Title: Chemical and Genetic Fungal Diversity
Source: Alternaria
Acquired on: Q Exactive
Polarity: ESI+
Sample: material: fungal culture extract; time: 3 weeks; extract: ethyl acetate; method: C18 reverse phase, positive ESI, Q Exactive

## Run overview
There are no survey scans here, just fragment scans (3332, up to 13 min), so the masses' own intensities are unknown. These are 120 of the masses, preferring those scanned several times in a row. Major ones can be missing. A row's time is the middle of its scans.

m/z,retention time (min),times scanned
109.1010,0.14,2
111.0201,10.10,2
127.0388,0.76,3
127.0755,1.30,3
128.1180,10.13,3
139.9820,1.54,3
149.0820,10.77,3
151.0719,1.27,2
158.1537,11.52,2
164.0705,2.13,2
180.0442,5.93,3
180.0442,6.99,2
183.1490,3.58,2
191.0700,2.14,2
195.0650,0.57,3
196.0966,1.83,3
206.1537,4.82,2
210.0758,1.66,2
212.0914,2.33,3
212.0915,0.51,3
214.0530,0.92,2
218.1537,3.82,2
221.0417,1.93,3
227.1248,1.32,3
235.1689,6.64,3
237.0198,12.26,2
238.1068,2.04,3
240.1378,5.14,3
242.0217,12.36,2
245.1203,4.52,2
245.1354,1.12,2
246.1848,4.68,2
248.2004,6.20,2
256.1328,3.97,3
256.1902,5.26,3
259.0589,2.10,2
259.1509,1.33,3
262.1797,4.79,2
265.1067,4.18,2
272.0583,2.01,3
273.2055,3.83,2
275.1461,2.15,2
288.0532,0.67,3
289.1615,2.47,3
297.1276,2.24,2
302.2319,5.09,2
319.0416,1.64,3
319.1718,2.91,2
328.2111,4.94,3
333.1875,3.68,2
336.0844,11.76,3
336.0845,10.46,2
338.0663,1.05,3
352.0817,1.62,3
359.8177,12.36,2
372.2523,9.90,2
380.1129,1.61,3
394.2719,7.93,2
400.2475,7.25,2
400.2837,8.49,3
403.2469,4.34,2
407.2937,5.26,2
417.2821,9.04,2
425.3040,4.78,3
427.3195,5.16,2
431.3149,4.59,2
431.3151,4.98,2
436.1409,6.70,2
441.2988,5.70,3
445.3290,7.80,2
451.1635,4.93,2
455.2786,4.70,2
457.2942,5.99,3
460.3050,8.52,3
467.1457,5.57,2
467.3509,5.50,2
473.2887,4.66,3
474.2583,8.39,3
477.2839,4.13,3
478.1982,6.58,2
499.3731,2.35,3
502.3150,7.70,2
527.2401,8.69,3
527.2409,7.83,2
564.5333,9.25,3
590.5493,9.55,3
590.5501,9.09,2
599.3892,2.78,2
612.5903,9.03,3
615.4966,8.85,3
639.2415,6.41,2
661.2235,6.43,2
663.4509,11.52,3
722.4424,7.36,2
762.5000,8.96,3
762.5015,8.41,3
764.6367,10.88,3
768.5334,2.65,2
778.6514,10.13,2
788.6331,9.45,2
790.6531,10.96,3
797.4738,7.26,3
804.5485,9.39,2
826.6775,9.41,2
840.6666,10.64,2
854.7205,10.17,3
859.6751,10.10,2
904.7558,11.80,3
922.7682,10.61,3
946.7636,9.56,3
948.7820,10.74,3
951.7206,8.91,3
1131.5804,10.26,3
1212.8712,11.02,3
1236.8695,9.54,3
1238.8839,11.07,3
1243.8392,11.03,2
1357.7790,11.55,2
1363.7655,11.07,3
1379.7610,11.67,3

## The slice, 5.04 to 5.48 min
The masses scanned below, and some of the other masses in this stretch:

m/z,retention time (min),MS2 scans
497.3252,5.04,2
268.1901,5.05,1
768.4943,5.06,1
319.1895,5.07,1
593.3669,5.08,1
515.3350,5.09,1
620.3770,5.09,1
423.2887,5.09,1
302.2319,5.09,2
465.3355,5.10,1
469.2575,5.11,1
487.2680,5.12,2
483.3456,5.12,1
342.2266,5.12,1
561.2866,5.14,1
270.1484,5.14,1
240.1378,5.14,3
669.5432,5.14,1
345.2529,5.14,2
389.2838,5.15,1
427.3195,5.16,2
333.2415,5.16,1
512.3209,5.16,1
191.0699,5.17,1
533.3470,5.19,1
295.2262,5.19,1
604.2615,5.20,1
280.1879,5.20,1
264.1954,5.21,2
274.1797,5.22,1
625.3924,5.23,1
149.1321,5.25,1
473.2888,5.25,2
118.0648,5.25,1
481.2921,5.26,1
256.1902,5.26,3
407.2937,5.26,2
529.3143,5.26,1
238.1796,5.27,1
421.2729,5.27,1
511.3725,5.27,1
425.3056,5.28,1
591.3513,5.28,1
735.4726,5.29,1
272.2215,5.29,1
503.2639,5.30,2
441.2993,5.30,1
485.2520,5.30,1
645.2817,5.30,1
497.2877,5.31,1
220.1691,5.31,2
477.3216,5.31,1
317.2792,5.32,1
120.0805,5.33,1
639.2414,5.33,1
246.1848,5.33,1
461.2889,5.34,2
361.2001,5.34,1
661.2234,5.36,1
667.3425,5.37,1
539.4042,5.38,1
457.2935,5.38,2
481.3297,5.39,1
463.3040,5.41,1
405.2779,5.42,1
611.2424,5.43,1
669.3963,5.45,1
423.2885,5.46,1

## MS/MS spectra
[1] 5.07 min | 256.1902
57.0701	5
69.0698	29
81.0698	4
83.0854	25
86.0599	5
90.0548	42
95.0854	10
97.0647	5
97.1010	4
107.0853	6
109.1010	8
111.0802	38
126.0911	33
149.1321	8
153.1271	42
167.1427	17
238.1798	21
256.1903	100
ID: Ion formula C14H26NO3+; adduct and structure open. Estimated probability 1.00.
Annotated peaks: 256.1903 C14H26NO3+ precursor; 238.1798 C14H24NO2+ loss of H2O; 167.1427 C11H19O+ loss of C3H7NO2; 153.1271 C10H17O+; 149.1321 C11H17+; 126.0911 C7H12NO+; 111.0802 C7H11O+; 109.1010 C8H13+; 107.0853 C8H11+; 97.1010 C7H13+; 97.0647 C6H9O+; 95.0854 C7H11+; 90.0548 C3H8NO2+; 86.0599 C4H8NO+; 83.0854 C6H11+; 81.0698 C6H9+; 69.0698 C5H9+; 57.0701 C4H9+

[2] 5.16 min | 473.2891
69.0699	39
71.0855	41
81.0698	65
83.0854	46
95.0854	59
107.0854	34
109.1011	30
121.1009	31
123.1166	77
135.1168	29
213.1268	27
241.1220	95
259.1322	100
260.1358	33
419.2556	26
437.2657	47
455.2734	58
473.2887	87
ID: Best ion formula, uncertain: C28H41O6+. Estimated probability 0.87.
Annotated peaks: 473.2887 C28H41O6+ precursor; 259.1322 C16H19O3+; 241.1220 C16H17O2+; 213.1268 C15H17O+; 135.1168 C10H15+; 123.1166 C9H15+; 121.1009 C9H13+; 109.1011 C8H13+; 107.0854 C8H11+; 95.0854 C7H11+; 83.0854 C6H11+; 81.0698 C6H9+; 71.0855 C5H11+; 69.0699 C5H9+

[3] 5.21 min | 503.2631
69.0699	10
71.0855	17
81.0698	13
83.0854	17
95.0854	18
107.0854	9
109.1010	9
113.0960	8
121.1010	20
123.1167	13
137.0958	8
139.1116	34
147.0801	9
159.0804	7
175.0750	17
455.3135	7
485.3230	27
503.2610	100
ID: Best ion formula, uncertain: C28H39O8+. Estimated probability 0.83.
Annotated peaks: 503.2610 C28H39O8+ precursor; 175.0750 C11H11O2+; 159.0804 C11H11O+; 147.0801 C10H11O+; 139.1116 C9H15O+; 137.0958 C9H13O+; 123.1167 C9H15+; 121.1010 C9H13+; 113.0960 C7H13O+; 109.1010 C8H13+; 107.0854 C8H11+; 95.0854 C7H11+; 83.0854 C6H11+; 81.0698 C6H9+; 71.0855 C5H11+; 69.0699 C5H9+

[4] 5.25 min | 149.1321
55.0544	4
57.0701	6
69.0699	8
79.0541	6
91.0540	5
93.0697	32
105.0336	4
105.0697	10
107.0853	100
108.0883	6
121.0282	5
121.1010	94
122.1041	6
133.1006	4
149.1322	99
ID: Ion formula C11H17+; adduct and structure open. Estimated probability 1.00.
Annotated peaks: 149.1322 C11H17+ precursor; 121.1010 C9H13+ loss of C2H4; 107.0853 C8H11+ loss of C3H6; 105.0697 C8H9+ loss of C3H8; 93.0697 C7H9+ loss of C4H8; 91.0540 C7H7+ loss of C4H10; 79.0541 C6H7+ loss of C5H10; 69.0699 C5H9+ loss of C6H8; 57.0701 C4H9+ loss of C7H8

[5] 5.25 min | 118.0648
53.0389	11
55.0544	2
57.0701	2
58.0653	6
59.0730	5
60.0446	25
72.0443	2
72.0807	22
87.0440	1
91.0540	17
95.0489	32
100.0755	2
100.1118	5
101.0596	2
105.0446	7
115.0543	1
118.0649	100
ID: Best ion formula, uncertain: C8H8N+.

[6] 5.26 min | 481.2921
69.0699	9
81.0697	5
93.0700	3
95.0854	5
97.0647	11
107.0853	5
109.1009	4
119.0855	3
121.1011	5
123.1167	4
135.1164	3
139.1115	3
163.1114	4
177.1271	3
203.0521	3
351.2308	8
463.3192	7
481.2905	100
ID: Low-mass fragments fit 163.1114 C11H15O+, 139.1115 C9H15O+, 135.1164 C10H15+, 123.1167 C9H15+, 121.1011 C9H13+, 119.0855 C9H11+, 109.1009 C8H13+, 107.0853 C8H11+, 97.0647 C6H9O+, 95.0854 C7H11+, 93.0700 C7H9+, 81.0697 C6H9+, 69.0699 C5H9+. Tentative formulas, best first: C30H41O5+ 0.35. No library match.

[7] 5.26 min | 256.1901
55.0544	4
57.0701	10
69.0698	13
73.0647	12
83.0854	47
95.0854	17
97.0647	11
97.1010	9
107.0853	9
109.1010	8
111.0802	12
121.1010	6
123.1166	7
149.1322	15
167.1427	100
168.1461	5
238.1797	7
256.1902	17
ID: Ion formula C14H26NO3+; adduct and structure open. Estimated probability 1.00.
Annotated peaks: 256.1902 C14H26NO3+ precursor; 238.1797 C14H24NO2+ loss of H2O; 167.1427 C11H19O+ loss of C3H7NO2; 149.1322 C11H17+; 123.1166 C9H15+; 121.1010 C9H13+; 111.0802 C7H11O+; 109.1010 C8H13+; 107.0853 C8H11+; 97.1010 C7H13+; 97.0647 C6H9O+; 95.0854 C7H11+; 83.0854 C6H11+; 73.0647 C4H9O+; 69.0698 C5H9+; 57.0701 C4H9+; 55.0544 C4H7+

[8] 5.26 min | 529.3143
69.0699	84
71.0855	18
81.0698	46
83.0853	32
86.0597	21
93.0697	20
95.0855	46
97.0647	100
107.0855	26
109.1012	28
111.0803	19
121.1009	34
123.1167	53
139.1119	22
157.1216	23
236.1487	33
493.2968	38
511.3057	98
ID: Low-mass fragments fit 157.1216 C9H17O2+, 139.1119 C9H15O+, 123.1167 C9H15+, 121.1009 C9H13+, 111.0803 C7H11O+, 109.1012 C8H13+, 107.0855 C8H11+, 97.0647 C6H9O+, 95.0855 C7H11+, 93.0697 C7H9+, 86.0597 C4H8NO+, 83.0853 C6H11+, 81.0698 C6H9+, 71.0855 C5H11+, 69.0699 C5H9+. No confident formula. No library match.

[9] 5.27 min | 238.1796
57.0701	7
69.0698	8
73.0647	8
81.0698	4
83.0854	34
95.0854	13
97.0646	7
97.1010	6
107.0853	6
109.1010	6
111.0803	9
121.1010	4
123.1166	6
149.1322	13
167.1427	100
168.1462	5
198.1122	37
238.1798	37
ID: Ion formula C14H24NO2+; adduct and structure open. Estimated probability 0.96.
Annotated peaks: 238.1798 C14H24NO2+ precursor; 167.1427 C11H19O+ loss of C3H5NO; 149.1322 C11H17+ loss of C3H7NO2; 123.1166 C9H15+; 121.1010 C9H13+; 111.0803 C7H11O+; 109.1010 C8H13+; 107.0853 C8H11+; 97.1010 C7H13+; 97.0646 C6H9O+; 95.0854 C7H11+; 83.0854 C6H11+; 73.0647 C4H9O+; 69.0698 C5H9+; 57.0701 C4H9+

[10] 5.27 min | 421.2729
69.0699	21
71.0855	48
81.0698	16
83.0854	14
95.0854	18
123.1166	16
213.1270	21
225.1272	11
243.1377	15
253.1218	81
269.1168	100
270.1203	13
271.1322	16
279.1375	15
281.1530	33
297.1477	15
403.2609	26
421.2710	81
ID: Ion formula C28H37O3+; adduct and structure open. Estimated probability 0.93.
Annotated peaks: 421.2710 C28H37O3+ precursor; 297.1477 C19H21O3+; 281.1530 C19H21O2+; 279.1375 C19H19O2+; 271.1322 C17H19O3+; 269.1168 C17H17O3+; 253.1218 C17H17O2+; 243.1377 C16H19O2+; 225.1272 C16H17O+; 213.1270 C15H17O+; 123.1166 C9H15+; 95.0854 C7H11+; 83.0854 C6H11+; 81.0698 C6H9+; 71.0855 C5H11+; 69.0699 C5H9+

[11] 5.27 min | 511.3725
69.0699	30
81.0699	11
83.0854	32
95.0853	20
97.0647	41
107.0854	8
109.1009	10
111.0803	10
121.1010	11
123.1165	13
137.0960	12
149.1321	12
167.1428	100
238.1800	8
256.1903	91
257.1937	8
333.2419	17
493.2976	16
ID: Ion formula C28H51N2O6+; adduct and structure open. Estimated probability 0.96.
Annotated peaks: 333.2419 C21H33O3+; 256.1903 C14H26NO3+; 238.1800 C14H24NO2+; 167.1428 C11H19O+; 149.1321 C11H17+; 137.0960 C9H13O+; 123.1165 C9H15+; 121.1010 C9H13+; 111.0803 C7H11O+; 109.1009 C8H13+; 107.0854 C8H11+; 97.0647 C6H9O+; 95.0853 C7H11+; 83.0854 C6H11+; 81.0699 C6H9+; 69.0699 C5H9+

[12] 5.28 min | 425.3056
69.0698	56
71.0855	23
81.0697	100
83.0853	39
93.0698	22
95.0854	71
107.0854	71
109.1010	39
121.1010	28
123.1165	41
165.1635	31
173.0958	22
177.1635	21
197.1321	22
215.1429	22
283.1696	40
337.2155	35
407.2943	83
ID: Mass differences fit H2O to 407.2943. Tentative formulas, best first: C28H41O3+ 0.86. Under C28H41O3+: fragment formulas: 407.2943 C28H39O2+, 337.2155 C23H29O2+, 283.1696 C19H23O2+, 215.1429 C15H19O+, 197.1321 C15H17+, 177.1635 C13H21+, 173.0958 C12H13O+, 165.1635 C12H21+, 123.1165 C9H15+, 121.1010 C9H13+, 109.1010 C8H13+, 107.0854 C8H11+, 95.0854 C7H11+, 93.0698 C7H9+, 83.0853 C6H11+, 81.0697 C6H9+, 71.0855 C5H11+, 69.0698 C5H9+. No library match. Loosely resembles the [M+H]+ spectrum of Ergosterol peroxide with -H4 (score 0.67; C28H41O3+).

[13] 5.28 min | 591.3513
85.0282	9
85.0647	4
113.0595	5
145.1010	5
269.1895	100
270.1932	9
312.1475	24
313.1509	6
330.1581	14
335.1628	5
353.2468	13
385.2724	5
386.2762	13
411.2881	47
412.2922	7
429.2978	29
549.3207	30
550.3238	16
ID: Likely formula C33H50O9 ([M+H]+, ion C33H51O9+). Estimated probability 0.95.
Annotated peaks: 429.2978 C27H41O4+; 411.2881 C27H39O3+; 385.2724 C25H37O3+; 353.2468 C24H33O2+; 269.1895 C19H25O+; 145.1010 C11H13+; 113.0595 C6H9O2+; 85.0647 C5H9O+; 85.0282 C4H5O2+

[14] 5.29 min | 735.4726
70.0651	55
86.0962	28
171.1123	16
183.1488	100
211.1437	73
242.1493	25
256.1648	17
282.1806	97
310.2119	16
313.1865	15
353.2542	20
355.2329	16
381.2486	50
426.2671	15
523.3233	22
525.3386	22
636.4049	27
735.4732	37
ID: Low-mass fragments fit 171.1123 C8H15N2O2+, 86.0962 C5H12N+, 70.0651 C4H8N+. Commonly read as 86.0962 (leucine or isoleucine immonium), 70.0651 (proline immonium), though other structures fit. No confident formula. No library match.

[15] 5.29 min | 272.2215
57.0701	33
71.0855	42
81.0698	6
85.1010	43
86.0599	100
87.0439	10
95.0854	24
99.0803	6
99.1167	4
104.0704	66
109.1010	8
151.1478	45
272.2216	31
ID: Ion formula C15H30NO3+; adduct and structure open. Estimated probability 1.00.
Annotated peaks: 272.2216 C15H30NO3+ precursor; 151.1478 C11H19+; 109.1010 C8H13+; 104.0704 C4H10NO2+; 99.1167 C7H15+; 99.0803 C6H11O+; 95.0854 C7H11+; 87.0439 C4H7O2+; 86.0599 C4H8NO+; 85.1010 C6H13+; 81.0698 C6H9+; 71.0855 C5H11+; 57.0701 C4H9+

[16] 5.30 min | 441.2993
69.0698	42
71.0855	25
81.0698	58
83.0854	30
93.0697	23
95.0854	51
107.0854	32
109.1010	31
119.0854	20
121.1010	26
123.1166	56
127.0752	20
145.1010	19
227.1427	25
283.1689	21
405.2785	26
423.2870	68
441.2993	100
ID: Ion formula C28H41O4+; adduct and structure open. Estimated probability 0.99.
Annotated peaks: 441.2993 C28H41O4+ precursor; 405.2785 C28H37O2+ loss of 2 H2O; 283.1689 C19H23O2+; 227.1427 C16H19O+; 145.1010 C11H13+; 127.0752 C7H11O2+; 123.1166 C9H15+; 121.1010 C9H13+; 119.0854 C9H11+; 109.1010 C8H13+; 107.0854 C8H11+; 95.0854 C7H11+; 93.0697 C7H9+; 83.0854 C6H11+; 81.0698 C6H9+; 71.0855 C5H11+; 69.0698 C5H9+

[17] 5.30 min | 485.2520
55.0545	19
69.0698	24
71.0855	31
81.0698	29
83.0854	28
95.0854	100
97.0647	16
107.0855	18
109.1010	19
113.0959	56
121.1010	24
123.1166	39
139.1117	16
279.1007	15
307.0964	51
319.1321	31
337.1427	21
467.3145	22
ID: Low-mass fragments fit 139.1117 C9H15O+, 123.1166 C9H15+, 121.1010 C9H13+, 113.0959 C7H13O+, 109.1010 C8H13+, 107.0855 C8H11+, 97.0647 C6H9O+, 95.0854 C7H11+, 83.0854 C6H11+, 81.0698 C6H9+, 71.0855 C5H11+, 69.0698 C5H9+, 55.0545 C4H7+. No confident formula. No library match.

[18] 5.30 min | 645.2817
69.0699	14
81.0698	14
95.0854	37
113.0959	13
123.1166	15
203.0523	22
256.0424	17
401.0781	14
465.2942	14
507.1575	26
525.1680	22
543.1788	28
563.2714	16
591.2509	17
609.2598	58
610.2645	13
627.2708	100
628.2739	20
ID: Formula C32H39F3N6O3S ([M+H]+), rings plus double bonds: 15. No structure assigned.
Annotated peaks: 627.2708 C32H38F3N6O2S+ loss of H2O; 609.2598 C32H36F3N6OS+ loss of 2 H2O; 591.2509 C32H34F3N6S+ loss of 3 H2O; 401.0781 C18H12F3N6S+; 123.1166 C9H15+; 113.0959 C7H13O+; 95.0854 C7H11+; 81.0698 C6H9+; 69.0699 C5H9+

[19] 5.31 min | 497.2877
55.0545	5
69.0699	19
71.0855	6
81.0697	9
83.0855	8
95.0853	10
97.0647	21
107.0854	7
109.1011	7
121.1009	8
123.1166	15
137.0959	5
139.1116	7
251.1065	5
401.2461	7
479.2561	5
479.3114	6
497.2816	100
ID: Low-mass fragments fit 139.1116 C9H15O+, 137.0959 C9H13O+, 123.1166 C9H15+, 121.1009 C9H13+, 109.1011 C8H13+, 107.0854 C8H11+, 97.0647 C6H9O+, 95.0853 C7H11+, 83.0855 C6H11+, 81.0697 C6H9+, 71.0855 C5H11+, 69.0699 C5H9+, 55.0545 C4H7+. Tentative formulas, best first: C30H41O6+ 0.32. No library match.

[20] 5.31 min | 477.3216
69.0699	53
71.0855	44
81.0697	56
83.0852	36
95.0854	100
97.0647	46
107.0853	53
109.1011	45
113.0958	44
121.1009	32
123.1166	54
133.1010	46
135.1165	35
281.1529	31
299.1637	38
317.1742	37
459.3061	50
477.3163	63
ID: Low-mass fragments fit 135.1165 C10H15+, 133.1010 C10H13+, 123.1166 C9H15+, 121.1009 C9H13+, 113.0958 C7H13O+, 109.1011 C8H13+, 107.0853 C8H11+, 97.0647 C6H9O+, 95.0854 C7H11+, 83.0852 C6H11+, 81.0697 C6H9+, 71.0855 C5H11+, 69.0699 C5H9+. Tentative formulas, best first: C28H45O6+ 0.15; C29H41N4O2+ 0.08. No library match. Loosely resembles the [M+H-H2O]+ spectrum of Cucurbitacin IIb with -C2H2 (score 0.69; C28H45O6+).

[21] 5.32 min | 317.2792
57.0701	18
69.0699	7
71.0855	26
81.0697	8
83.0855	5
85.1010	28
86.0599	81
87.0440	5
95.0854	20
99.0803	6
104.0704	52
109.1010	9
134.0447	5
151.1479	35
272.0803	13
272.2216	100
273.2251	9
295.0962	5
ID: Ion formula C17H37N2O3+; adduct and structure open. Estimated probability 0.96.
Annotated peaks: 272.2216 C15H30NO3+ loss of C2H7N; 151.1479 C11H19+; 109.1010 C8H13+; 104.0704 C4H10NO2+; 99.0803 C6H11O+; 95.0854 C7H11+; 87.0440 C4H7O2+; 86.0599 C4H8NO+; 85.1010 C6H13+; 83.0855 C6H11+; 81.0697 C6H9+; 71.0855 C5H11+; 69.0699 C5H9+; 57.0701 C4H9+

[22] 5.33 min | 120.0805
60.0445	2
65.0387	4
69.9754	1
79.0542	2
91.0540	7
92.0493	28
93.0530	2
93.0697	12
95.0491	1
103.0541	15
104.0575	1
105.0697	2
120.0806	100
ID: Ion formula C8H10N+; adduct and structure open. Estimated probability 1.00.
Annotated peaks: 120.0806 C8H10N+ precursor; 103.0541 C8H7+ loss of NH3; 93.0697 C7H9+ loss of HCN; 92.0493 C6H6N+ loss of C2H4; 91.0540 C7H7+ loss of CH3N; 79.0542 C6H7+ loss of C2H3N; 65.0387 C5H5+ loss of C3H5N

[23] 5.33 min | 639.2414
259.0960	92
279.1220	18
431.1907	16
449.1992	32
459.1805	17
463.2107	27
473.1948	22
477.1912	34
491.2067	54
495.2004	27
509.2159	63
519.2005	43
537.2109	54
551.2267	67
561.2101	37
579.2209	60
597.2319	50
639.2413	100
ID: C34H38O12, [M+H]+: CC(=O)OC1(C)C(=O)C2=COC3(C=C2C(=C2C(=O)C(C)(OC(C)=O)C(=O)C4=COC5(CCCC(C)O5)CC42)C1=O)CCCC(C)O3 or an isomer (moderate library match).
Annotated peaks: 639.2413 C34H39O12+ precursor; 597.2319 C32H37O11+ loss of C2H2O; 579.2209 C32H35O10+ loss of C2H4O2; 561.2101 C32H33O9+ loss of C2H6O3; 551.2267 C31H35O9+ loss of C3H4O3; 537.2109 C30H33O9+; 519.2005 C30H31O8+; 509.2159 C29H33O8+; 495.2004 C28H31O8+; 491.2067 C29H31O7+; 477.1912 C28H29O7+; 473.1948 C29H29O6+; 463.2107 C28H31O6+; 431.1907 C20H31O10+; 259.0960 C15H15O4+

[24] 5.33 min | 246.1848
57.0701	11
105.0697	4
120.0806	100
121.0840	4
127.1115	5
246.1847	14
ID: Ion formula C16H24NO+; adduct and structure open. Estimated probability 1.00.
Annotated peaks: 246.1847 C16H24NO+ precursor; 127.1115 C8H15O+; 120.0806 C8H10N+; 57.0701 C4H9+

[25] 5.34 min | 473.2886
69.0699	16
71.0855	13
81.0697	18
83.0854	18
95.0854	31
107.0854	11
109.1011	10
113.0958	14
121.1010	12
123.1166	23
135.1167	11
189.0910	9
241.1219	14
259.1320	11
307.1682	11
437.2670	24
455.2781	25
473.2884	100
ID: Best ion formula, uncertain: C28H41O6+. Estimated probability 0.87.
Annotated peaks: 473.2884 C28H41O6+ precursor; 455.2781 C28H39O5+ loss of H2O; 437.2670 C28H37O4+ loss of 2 H2O; 259.1320 C16H19O3+; 241.1219 C16H17O2+; 189.0910 C12H13O2+; 135.1167 C10H15+; 123.1166 C9H15+; 121.1010 C9H13+; 113.0958 C7H13O+; 109.1011 C8H13+; 107.0854 C8H11+; 95.0854 C7H11+; 83.0854 C6H11+; 81.0697 C6H9+; 71.0855 C5H11+; 69.0699 C5H9+

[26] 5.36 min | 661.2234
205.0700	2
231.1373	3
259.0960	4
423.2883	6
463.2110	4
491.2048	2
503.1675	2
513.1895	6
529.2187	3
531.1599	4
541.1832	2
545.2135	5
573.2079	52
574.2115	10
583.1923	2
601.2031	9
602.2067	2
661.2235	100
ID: Appears at about the same time as scan 23, and the two masses fit one molecule, C34H38O12, as [M+H]+ there and [M+Na]+ here. Likely CC(=O)OC1(C)C(=O)C2=COC3(C=C2C(=C2C(=O)C(C)(OC(C)=O)C(=O)C4=COC5(CCCC(C)O5)CC42)C1=O)CCCC(C)O3 (C34H38O12, [M+Na]+). Estimated probability 0.75.
Structure candidates for C34H38O12 [M+Na]+, most likely first: CC(=O)OC1(C)C(=O)C2=COC3(C=C2C(=C2C(=O)C(C)(OC(C)=O)C(=O)C4=COC5(CCCC(C)O5)CC42)C1=O)CCCC(C)O3 0.75; something else 0.25
Annotated peaks: 661.2235 C34H38NaO12+ precursor; 601.2031 C32H34NaO10+ loss of C2H4O2; 583.1923 C32H32NaO9+ loss of C2H6O3; 573.2079 C31H34NaO9+ loss of C3H4O3; 545.2135 C30H34NaO8+; 531.1599 C28H28NaO9+; 529.2187 C30H34NaO7+; 513.1895 C31H29O7+; 463.2110 C28H31O6+; 259.0960 C15H15O4+; 231.1373 C15H19O2+

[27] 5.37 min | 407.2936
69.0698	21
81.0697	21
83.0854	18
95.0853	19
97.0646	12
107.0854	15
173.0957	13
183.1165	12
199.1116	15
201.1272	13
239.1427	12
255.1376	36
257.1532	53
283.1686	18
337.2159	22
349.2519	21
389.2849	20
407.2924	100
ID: Best ion formula, uncertain: C28H39O2+. Estimated probability 0.83.
Annotated peaks: 407.2924 C28H39O2+ precursor; 349.2519 C25H33O+ loss of C3H6O; 337.2159 C23H29O2+ loss of C5H10; 283.1686 C19H23O2+; 257.1532 C17H21O2+; 255.1376 C17H19O2+; 239.1427 C17H19O+; 201.1272 C14H17O+; 199.1116 C14H15O+; 183.1165 C14H15+; 173.0957 C12H13O+; 107.0854 C8H11+; 97.0646 C6H9O+; 95.0853 C7H11+; 83.0854 C6H11+; 81.0697 C6H9+; 69.0698 C5H9+

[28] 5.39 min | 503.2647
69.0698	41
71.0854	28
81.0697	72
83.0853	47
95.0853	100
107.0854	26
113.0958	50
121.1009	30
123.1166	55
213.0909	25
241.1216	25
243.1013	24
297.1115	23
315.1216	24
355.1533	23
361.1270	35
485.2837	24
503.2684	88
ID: Low-mass fragments fit 123.1166 C9H15+, 121.1009 C9H13+, 113.0958 C7H13O+, 107.0854 C8H11+, 95.0853 C7H11+, 83.0853 C6H11+, 81.0697 C6H9+, 71.0854 C5H11+, 69.0698 C5H9+. Tentative formulas, best first: C28H39O8+ 0.19. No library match.

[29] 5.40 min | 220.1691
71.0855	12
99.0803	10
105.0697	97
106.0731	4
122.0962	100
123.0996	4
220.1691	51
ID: Likely formula C14H21NO ([M+H]+, ion C14H22NO+). Estimated probability 1.00.
Structure candidates for C14H21NO [M+H]+, most likely first: 3-methyl-N-(2-phenylethyl)pentanamide, CCC(C)CC(=O)NCCc1ccccc1 0.13; Phenylethylamide 219.2, CCCCCC(=O)NCCc1ccccc1 0.09; something else 0.78
Annotated peaks: 220.1691 C14H22NO+ precursor; 122.0962 C8H12N+ loss of C6H10O; 105.0697 C8H9+; 99.0803 C6H11O+; 71.0855 C5H11+

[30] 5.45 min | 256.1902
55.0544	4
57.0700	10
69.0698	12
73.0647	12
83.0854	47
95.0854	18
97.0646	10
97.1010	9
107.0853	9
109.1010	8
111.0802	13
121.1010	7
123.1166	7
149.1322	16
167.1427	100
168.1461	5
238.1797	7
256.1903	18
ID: Ion formula C14H26NO3+; adduct and structure open. Estimated probability 1.00.
Annotated peaks: 256.1903 C14H26NO3+ precursor; 238.1797 C14H24NO2+ loss of H2O; 167.1427 C11H19O+ loss of C3H7NO2; 149.1322 C11H17+; 123.1166 C9H15+; 121.1010 C9H13+; 111.0802 C7H11O+; 109.1010 C8H13+; 107.0853 C8H11+; 97.1010 C7H13+; 97.0646 C6H9O+; 95.0854 C7H11+; 83.0854 C6H11+; 73.0647 C4H9O+; 69.0698 C5H9+; 57.0700 C4H9+; 55.0544 C4H7+

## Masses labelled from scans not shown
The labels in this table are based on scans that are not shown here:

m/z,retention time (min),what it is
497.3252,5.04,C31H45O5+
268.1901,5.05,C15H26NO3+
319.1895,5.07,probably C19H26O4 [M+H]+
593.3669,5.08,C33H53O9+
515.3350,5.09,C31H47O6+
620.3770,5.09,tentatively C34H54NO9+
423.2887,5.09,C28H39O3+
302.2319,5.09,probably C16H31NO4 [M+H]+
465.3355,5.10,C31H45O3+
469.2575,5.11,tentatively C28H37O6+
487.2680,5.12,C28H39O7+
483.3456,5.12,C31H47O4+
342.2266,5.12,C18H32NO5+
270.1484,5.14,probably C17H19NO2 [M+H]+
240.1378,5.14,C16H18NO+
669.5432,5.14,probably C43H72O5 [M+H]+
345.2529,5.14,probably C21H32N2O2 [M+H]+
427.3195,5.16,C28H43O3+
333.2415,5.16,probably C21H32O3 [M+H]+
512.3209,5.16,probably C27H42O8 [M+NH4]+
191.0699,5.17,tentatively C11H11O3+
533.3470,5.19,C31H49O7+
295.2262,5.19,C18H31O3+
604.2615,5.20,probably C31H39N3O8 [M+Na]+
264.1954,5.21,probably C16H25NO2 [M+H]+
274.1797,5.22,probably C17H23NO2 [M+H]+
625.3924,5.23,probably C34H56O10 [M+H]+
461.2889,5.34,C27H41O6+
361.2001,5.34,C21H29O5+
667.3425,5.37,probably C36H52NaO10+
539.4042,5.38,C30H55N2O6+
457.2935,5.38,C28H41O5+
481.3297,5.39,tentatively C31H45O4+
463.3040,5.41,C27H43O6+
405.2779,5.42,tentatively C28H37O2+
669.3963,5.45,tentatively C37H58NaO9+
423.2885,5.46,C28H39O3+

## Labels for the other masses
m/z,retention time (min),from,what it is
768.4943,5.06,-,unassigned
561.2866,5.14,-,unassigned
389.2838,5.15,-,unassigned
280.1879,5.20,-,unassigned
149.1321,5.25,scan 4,C11H17+
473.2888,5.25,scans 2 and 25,tentatively C28H41O6+
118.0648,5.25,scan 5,tentatively C8H8N+
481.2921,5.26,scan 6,unassigned
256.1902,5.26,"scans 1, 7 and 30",C14H26NO3+
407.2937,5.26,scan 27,tentatively C28H39O2+
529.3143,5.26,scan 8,unassigned
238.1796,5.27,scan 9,C14H24NO2+
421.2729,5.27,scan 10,C28H37O3+
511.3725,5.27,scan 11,C28H51N2O6+
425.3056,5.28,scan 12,unassigned
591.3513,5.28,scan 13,probably C33H50O9 [M+H]+
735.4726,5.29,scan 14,unassigned
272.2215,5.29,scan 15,C15H30NO3+
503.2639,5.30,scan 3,tentatively C28H39O8+
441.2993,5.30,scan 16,C28H41O4+
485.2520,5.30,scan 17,unassigned
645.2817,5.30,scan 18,probably C32H39F3N6O3S [M+H]+
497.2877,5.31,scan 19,unassigned
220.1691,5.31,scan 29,probably C14H21NO [M+H]+
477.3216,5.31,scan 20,unassigned
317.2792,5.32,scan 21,C17H37N2O3+
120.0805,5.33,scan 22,C8H10N+
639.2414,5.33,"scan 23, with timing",probably [M+H]+ of the molecule that gives 661.2234 (C34H38O12)
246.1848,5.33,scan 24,C16H24NO+
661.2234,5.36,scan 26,"likely CC(=O)OC1(C)C(=O)C2=COC3(C=C2C(=C2C(=O)C(C)(OC(C)=O)C(=O)C4=COC5(CCCC(C)O5)CC42)C1=O)CCCC(C)O3, C34H38O12 [M+Na]+"
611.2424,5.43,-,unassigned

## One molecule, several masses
- At 5.36 min, 2 masses probably come from one molecule, likely CC(=O)OC1(C)C(=O)C2=COC3(C=C2C(=C2C(=O)C(C)(OC(C)=O)C(=O)C4=COC5(CCCC(C)O5)CC42)C1=O)CCCC(C)O3 (C34H38O12): 661.2234 [M+Na]+ and 639.2414 [M+H]+.